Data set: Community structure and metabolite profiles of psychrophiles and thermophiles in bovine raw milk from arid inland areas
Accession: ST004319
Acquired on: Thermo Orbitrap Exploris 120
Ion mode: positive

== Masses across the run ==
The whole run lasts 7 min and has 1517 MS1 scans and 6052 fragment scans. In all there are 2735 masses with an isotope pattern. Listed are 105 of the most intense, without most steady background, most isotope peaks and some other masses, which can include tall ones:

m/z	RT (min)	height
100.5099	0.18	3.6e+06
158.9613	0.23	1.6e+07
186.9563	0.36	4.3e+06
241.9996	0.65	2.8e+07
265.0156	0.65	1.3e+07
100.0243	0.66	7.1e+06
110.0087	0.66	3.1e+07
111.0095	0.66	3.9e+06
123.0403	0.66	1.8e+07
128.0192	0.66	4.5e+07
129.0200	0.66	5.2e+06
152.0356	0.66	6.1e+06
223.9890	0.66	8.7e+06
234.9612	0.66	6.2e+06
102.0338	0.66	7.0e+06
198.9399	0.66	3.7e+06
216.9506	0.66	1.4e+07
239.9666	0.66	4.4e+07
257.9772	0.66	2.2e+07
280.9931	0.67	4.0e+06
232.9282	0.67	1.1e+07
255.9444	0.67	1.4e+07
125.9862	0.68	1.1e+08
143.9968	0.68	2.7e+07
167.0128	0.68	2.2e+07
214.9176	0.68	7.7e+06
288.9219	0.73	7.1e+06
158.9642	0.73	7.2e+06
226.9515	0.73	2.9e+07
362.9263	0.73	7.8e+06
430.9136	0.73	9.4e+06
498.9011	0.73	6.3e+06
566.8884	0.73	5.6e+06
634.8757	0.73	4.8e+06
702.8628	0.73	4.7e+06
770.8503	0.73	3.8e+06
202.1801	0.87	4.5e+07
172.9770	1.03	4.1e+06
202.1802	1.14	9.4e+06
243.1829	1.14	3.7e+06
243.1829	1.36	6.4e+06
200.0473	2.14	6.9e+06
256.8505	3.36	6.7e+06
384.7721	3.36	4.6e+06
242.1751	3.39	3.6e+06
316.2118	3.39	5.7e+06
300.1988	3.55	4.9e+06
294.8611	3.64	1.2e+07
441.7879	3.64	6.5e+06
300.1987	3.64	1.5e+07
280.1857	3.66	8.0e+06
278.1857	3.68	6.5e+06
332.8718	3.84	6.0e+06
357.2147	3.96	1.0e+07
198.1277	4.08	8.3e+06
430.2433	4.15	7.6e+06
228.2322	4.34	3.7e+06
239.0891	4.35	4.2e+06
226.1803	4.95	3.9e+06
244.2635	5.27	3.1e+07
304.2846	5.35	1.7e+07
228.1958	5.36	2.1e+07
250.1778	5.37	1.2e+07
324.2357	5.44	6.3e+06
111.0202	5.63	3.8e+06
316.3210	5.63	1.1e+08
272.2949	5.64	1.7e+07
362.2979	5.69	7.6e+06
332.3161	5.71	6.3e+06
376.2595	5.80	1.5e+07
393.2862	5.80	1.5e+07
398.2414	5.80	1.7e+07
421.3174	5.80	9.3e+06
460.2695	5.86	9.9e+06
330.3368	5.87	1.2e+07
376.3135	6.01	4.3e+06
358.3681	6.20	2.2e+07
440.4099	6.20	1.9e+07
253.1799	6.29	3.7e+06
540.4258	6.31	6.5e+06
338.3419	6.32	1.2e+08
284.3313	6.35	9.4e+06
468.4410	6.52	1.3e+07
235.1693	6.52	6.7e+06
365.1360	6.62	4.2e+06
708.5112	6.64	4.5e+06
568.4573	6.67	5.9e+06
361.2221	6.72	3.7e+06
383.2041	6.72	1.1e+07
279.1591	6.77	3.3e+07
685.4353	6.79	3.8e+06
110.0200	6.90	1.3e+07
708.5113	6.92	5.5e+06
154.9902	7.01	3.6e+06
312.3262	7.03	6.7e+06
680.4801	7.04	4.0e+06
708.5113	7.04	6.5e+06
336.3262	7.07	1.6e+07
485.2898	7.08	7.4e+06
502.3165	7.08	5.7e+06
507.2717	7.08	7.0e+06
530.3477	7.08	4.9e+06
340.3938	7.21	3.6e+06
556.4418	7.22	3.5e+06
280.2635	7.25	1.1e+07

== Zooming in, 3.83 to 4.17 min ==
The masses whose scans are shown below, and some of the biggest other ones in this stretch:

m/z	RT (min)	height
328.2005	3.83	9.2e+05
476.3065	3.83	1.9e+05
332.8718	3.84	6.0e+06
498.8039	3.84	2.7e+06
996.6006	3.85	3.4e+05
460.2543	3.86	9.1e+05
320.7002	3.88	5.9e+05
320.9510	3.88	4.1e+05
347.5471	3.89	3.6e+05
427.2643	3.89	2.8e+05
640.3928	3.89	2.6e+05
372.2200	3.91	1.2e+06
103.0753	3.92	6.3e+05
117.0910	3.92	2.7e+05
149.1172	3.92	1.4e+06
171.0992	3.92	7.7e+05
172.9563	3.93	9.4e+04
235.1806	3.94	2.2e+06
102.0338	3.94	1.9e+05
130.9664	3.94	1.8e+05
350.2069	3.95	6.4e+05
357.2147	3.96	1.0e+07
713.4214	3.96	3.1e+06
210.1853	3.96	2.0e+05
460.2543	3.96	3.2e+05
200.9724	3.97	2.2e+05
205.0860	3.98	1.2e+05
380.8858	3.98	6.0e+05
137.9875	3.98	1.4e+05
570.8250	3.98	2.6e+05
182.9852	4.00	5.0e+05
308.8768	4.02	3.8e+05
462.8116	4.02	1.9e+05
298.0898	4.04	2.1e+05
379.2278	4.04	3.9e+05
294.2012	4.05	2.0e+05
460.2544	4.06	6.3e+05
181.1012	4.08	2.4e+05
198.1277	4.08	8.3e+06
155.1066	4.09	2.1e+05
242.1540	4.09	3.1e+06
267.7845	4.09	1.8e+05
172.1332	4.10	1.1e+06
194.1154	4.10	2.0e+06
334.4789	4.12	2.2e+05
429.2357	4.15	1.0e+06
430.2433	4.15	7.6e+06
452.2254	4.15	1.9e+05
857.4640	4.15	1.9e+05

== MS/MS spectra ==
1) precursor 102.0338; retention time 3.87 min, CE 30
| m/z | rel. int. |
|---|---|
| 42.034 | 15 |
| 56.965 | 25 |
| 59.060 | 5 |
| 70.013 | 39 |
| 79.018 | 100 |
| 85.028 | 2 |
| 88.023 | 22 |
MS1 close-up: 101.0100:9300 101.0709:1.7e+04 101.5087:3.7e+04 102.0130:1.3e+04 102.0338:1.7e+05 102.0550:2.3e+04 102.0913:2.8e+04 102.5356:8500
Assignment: Unassigned.

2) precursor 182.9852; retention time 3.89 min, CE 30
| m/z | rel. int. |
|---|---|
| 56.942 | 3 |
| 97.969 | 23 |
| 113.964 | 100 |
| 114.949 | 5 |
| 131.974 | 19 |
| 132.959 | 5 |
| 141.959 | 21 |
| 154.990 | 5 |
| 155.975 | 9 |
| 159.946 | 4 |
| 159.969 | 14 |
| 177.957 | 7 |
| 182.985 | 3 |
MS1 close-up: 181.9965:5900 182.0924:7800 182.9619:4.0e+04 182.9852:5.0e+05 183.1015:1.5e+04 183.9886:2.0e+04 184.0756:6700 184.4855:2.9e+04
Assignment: Likely inorganic or metal-containing ion. Confidence 0.80.

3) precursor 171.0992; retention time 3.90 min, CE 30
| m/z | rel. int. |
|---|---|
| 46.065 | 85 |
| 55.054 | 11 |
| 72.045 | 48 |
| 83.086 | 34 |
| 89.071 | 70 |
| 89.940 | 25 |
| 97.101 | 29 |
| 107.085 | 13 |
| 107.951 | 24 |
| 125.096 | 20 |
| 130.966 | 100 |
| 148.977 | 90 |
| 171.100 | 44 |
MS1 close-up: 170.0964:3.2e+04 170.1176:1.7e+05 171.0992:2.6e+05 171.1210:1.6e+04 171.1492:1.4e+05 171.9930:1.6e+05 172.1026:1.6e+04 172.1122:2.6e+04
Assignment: Ion formula C7H16NaO3+; adduct and structure open. This ion alone may not settle the call. Much of the strong signal is not assigned to this ion.

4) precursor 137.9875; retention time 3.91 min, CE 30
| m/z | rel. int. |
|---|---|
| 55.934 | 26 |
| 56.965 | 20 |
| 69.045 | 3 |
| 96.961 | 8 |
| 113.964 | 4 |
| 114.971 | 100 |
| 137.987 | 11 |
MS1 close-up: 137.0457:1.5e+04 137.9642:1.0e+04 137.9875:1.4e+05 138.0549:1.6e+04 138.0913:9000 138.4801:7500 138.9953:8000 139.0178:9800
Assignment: Likely inorganic or metal-containing ion. Confidence 0.80.

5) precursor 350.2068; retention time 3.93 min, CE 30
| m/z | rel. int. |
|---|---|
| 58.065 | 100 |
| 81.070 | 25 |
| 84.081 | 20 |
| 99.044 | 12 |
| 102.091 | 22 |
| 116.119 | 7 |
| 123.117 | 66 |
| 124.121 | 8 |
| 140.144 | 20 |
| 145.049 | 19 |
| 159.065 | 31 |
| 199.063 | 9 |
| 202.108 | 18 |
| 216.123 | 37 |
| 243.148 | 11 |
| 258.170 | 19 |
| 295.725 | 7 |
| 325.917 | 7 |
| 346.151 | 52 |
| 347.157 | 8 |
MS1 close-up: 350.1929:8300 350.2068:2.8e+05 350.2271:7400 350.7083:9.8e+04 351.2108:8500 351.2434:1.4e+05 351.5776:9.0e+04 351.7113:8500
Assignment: Likely multiply charged ion. This ion alone may not settle the call. Confidence 0.90.

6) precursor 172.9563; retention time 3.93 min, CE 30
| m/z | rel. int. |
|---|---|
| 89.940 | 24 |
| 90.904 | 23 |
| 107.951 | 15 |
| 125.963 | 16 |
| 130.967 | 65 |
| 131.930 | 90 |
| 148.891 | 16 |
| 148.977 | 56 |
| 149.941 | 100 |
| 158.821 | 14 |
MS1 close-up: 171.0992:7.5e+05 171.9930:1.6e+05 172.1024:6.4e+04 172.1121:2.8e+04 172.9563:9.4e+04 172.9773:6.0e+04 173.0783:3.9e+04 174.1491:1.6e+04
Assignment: Likely inorganic or metal-containing ion. Confidence 0.80. The spectrum may be mixed.

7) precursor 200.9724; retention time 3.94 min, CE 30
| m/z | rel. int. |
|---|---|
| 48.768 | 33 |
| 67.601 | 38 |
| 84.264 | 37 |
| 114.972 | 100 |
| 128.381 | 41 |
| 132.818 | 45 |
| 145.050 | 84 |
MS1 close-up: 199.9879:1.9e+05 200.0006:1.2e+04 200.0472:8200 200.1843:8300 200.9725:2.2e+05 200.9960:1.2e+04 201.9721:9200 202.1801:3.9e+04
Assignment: Likely inorganic or metal-containing ion. A better scan would help confirm this. Confidence 0.78.

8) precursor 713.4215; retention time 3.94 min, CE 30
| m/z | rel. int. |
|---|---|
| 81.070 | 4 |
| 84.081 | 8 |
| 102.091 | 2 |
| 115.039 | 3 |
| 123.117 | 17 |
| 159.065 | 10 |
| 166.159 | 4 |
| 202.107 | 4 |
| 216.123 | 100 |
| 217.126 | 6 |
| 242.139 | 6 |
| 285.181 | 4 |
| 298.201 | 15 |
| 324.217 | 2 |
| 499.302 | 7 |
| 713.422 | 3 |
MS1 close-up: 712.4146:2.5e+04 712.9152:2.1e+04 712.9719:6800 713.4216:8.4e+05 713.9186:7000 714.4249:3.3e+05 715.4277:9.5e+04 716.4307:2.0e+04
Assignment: Fragment formulas: 298.201 C16H28NO4+, 216.123 C10H18NO4+, 123.117 C9H15+. Tentative composition C36H61N2O12+. Confidence 0.67.

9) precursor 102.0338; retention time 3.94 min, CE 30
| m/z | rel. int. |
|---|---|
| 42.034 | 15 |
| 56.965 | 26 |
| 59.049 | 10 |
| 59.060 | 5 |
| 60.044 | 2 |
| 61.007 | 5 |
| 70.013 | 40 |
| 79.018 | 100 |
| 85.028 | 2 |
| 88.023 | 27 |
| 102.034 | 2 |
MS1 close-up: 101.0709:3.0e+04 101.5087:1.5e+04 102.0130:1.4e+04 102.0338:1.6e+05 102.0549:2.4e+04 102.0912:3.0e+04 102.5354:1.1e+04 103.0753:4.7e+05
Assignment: Unassigned.

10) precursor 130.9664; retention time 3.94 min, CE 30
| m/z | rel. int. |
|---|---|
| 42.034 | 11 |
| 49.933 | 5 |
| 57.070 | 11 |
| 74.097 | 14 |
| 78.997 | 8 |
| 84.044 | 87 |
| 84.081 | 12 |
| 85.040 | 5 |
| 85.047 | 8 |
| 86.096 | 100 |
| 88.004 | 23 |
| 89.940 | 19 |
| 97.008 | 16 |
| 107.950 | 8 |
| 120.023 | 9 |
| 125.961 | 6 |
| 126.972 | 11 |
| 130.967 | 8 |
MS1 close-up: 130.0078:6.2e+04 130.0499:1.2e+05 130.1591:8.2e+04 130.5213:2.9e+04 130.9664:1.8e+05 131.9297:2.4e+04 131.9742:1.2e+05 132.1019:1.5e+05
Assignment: Unknown.

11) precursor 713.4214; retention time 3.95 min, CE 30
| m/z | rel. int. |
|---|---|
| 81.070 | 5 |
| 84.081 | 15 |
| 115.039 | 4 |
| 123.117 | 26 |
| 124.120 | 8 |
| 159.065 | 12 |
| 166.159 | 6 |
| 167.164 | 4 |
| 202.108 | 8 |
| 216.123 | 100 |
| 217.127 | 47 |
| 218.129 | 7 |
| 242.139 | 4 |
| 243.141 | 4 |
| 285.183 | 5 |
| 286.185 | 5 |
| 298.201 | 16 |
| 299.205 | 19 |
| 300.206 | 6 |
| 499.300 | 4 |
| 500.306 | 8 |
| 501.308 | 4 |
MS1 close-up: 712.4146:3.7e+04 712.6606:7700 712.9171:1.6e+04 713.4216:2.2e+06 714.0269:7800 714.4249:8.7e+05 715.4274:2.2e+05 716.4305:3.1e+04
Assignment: Assigned product ions: 298.201 C16H28NO4+, 216.123 C10H18NO4+, 123.117 C9H15+, 84.081 C5H10N+. Tentative composition C36H61N2O12+. Confidence 0.67.

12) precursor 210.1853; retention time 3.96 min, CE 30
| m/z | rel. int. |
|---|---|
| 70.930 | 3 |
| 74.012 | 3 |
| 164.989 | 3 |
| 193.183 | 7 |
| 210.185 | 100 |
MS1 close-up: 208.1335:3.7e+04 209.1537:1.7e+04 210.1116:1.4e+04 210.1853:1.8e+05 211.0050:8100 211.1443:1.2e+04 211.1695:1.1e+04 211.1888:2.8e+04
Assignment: Tentative composition C13H24NO+.

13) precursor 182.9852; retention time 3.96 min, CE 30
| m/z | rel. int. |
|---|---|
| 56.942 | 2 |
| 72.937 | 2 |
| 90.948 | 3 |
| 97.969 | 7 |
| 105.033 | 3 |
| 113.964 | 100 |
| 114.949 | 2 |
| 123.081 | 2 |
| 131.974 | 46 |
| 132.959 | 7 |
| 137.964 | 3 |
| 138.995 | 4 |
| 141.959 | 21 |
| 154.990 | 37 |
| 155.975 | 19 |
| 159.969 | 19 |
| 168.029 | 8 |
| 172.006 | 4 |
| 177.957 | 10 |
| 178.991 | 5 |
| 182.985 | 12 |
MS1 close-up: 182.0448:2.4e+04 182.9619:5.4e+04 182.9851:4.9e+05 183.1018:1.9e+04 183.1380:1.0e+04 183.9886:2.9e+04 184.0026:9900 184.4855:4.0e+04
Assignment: Likely inorganic or metal-containing ion. Confidence 0.80.

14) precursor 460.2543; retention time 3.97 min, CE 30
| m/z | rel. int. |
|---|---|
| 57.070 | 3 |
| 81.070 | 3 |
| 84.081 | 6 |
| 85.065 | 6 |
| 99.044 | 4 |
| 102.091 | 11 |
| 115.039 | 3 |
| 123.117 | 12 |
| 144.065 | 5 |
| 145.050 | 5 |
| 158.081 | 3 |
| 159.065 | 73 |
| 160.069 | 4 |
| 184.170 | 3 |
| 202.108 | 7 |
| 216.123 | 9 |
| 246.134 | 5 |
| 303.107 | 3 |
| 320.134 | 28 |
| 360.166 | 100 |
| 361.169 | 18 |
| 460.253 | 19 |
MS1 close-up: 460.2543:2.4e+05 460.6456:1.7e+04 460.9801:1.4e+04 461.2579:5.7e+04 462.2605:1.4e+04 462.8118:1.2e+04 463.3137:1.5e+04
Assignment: C22H38NO9+; most likely C22H37NO9 as [M+H]+. No structure assigned. Confidence 0.79.
Candidates for C22H37NO9 [M+H]+, with the chance of each: COC(=O)CCC(=O)OCCOC(=O)CCC(=O)OCCN1C(C)(C)CC(O)CC1(C)C (in silico) (0.18); something else (0.82)

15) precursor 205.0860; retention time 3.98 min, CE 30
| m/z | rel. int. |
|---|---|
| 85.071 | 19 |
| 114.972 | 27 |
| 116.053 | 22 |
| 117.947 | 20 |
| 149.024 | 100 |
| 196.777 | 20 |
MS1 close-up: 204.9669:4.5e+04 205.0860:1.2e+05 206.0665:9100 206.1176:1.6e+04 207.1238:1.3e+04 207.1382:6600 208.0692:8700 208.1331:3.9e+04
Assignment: Ion formula C12H13O3+; adduct and structure open. Much of the strong signal is not assigned to this ion.

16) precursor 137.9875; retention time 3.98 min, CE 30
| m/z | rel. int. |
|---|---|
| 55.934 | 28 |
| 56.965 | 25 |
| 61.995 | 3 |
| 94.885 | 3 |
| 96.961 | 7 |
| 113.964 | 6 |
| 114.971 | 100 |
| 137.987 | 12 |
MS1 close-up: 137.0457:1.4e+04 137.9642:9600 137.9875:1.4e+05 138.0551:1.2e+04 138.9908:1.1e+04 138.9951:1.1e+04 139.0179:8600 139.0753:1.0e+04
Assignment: Likely inorganic or metal-containing ion. Confidence 0.80.

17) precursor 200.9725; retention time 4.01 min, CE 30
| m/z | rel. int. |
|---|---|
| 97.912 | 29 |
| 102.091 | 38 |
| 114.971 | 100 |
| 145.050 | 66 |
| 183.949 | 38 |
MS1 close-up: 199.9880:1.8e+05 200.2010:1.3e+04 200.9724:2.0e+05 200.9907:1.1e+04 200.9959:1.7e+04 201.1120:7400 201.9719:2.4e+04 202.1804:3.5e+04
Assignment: Likely inorganic or metal-containing ion. Confidence 0.65.

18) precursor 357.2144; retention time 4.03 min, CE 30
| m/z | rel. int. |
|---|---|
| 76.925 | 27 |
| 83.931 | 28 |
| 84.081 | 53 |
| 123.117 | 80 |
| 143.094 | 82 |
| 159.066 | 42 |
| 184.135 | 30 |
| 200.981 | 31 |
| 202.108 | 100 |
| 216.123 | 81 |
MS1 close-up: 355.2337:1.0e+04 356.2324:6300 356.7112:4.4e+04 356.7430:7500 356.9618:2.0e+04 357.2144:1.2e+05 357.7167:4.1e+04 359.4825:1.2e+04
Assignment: Likely multiply charged ion. This ion alone may not settle the call. Confidence 0.90.

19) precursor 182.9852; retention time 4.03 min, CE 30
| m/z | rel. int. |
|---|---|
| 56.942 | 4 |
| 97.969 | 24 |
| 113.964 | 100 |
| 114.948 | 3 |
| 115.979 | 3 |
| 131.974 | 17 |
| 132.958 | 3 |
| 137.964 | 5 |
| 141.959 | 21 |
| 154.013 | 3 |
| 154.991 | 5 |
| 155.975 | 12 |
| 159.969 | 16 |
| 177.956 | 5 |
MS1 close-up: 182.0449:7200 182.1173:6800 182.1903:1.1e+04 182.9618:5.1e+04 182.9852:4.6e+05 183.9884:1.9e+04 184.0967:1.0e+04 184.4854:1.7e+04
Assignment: Likely inorganic or metal-containing ion. Confidence 0.80.

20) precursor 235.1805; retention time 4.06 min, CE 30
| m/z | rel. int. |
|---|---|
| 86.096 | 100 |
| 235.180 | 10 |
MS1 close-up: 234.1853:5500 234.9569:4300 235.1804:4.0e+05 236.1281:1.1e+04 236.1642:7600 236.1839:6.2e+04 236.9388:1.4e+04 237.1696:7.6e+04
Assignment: C14H23N2O+; most likely C14H22N2O as [M+H]+. No structure assigned. Confidence 0.86.

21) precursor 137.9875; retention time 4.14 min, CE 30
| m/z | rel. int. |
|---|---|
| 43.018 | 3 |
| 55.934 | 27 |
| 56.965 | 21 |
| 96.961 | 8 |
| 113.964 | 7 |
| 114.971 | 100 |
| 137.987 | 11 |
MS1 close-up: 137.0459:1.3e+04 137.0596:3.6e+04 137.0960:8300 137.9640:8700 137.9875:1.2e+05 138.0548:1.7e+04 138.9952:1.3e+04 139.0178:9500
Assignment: Likely inorganic or metal-containing ion. Confidence 0.80.

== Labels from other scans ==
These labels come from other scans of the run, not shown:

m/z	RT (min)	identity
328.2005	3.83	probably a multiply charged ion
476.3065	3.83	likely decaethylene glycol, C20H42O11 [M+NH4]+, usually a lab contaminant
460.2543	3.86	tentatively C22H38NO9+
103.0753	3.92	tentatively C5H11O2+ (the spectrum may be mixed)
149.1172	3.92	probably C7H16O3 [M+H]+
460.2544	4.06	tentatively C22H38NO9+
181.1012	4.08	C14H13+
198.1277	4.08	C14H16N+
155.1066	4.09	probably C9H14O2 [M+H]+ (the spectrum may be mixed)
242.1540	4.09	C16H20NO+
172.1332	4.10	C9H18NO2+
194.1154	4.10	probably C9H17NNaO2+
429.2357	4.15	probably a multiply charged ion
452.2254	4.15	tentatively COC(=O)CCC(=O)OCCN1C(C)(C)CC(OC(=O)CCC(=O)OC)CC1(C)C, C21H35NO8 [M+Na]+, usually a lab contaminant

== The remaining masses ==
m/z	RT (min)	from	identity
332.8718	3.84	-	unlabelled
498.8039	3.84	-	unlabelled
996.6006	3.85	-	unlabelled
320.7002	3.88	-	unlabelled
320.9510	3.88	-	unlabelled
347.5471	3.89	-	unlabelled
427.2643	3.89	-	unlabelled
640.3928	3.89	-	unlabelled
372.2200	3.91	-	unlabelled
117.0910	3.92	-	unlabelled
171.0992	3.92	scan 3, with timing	probably [M+Na]+ of the molecule that gives 149.1172 (C7H16O3)
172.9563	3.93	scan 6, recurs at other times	probably an inorganic or metal-containing ion (perhaps background, or a peak's tail)
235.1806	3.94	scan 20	probably C14H22N2O [M+H]+
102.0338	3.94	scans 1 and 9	unlabelled
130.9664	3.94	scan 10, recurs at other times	unlabelled (perhaps background, or a peak's tail)
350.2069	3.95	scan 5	probably a multiply charged ion
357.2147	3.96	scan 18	probably a multiply charged ion
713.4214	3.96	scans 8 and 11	tentatively C36H61N2O12+
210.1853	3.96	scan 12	tentatively C13H24NO+
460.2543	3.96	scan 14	probably C22H37NO9 [M+H]+
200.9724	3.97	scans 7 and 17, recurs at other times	probably an inorganic or metal-containing ion (perhaps background, or a peak's tail)
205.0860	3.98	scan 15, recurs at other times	probably C12H13O3+ (the spectrum may be mixed) (perhaps background, or a peak's tail)
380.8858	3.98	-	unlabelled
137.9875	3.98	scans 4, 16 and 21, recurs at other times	probably an inorganic or metal-containing ion (perhaps background, or a peak's tail)
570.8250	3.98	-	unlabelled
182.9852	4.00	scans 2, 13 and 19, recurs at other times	probably an inorganic or metal-containing ion (perhaps background, or a peak's tail)
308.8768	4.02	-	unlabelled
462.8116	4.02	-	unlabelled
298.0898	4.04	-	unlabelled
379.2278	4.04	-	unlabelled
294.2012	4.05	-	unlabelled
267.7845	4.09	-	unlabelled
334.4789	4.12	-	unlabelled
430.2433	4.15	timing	probably [M+H]+ of the molecule that gives 452.2254 (C21H35NO8), usually a lab contaminant
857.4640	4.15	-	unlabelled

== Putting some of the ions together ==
- At 3.92 min, 2 masses probably come from one molecule, C7H16O3: 149.1172 [M+H]+ and 171.0992 [M+Na]+.
- At 4.15 min, 2 masses probably come from one molecule, tentatively COC(=O)CCC(=O)OCCN1C(C)(C)CC(OC(=O)CCC(=O)OC)CC1(C)C (C21H35NO8), usually a lab contaminant: 452.2254 [M+Na]+ and 430.2433 [M+H]+.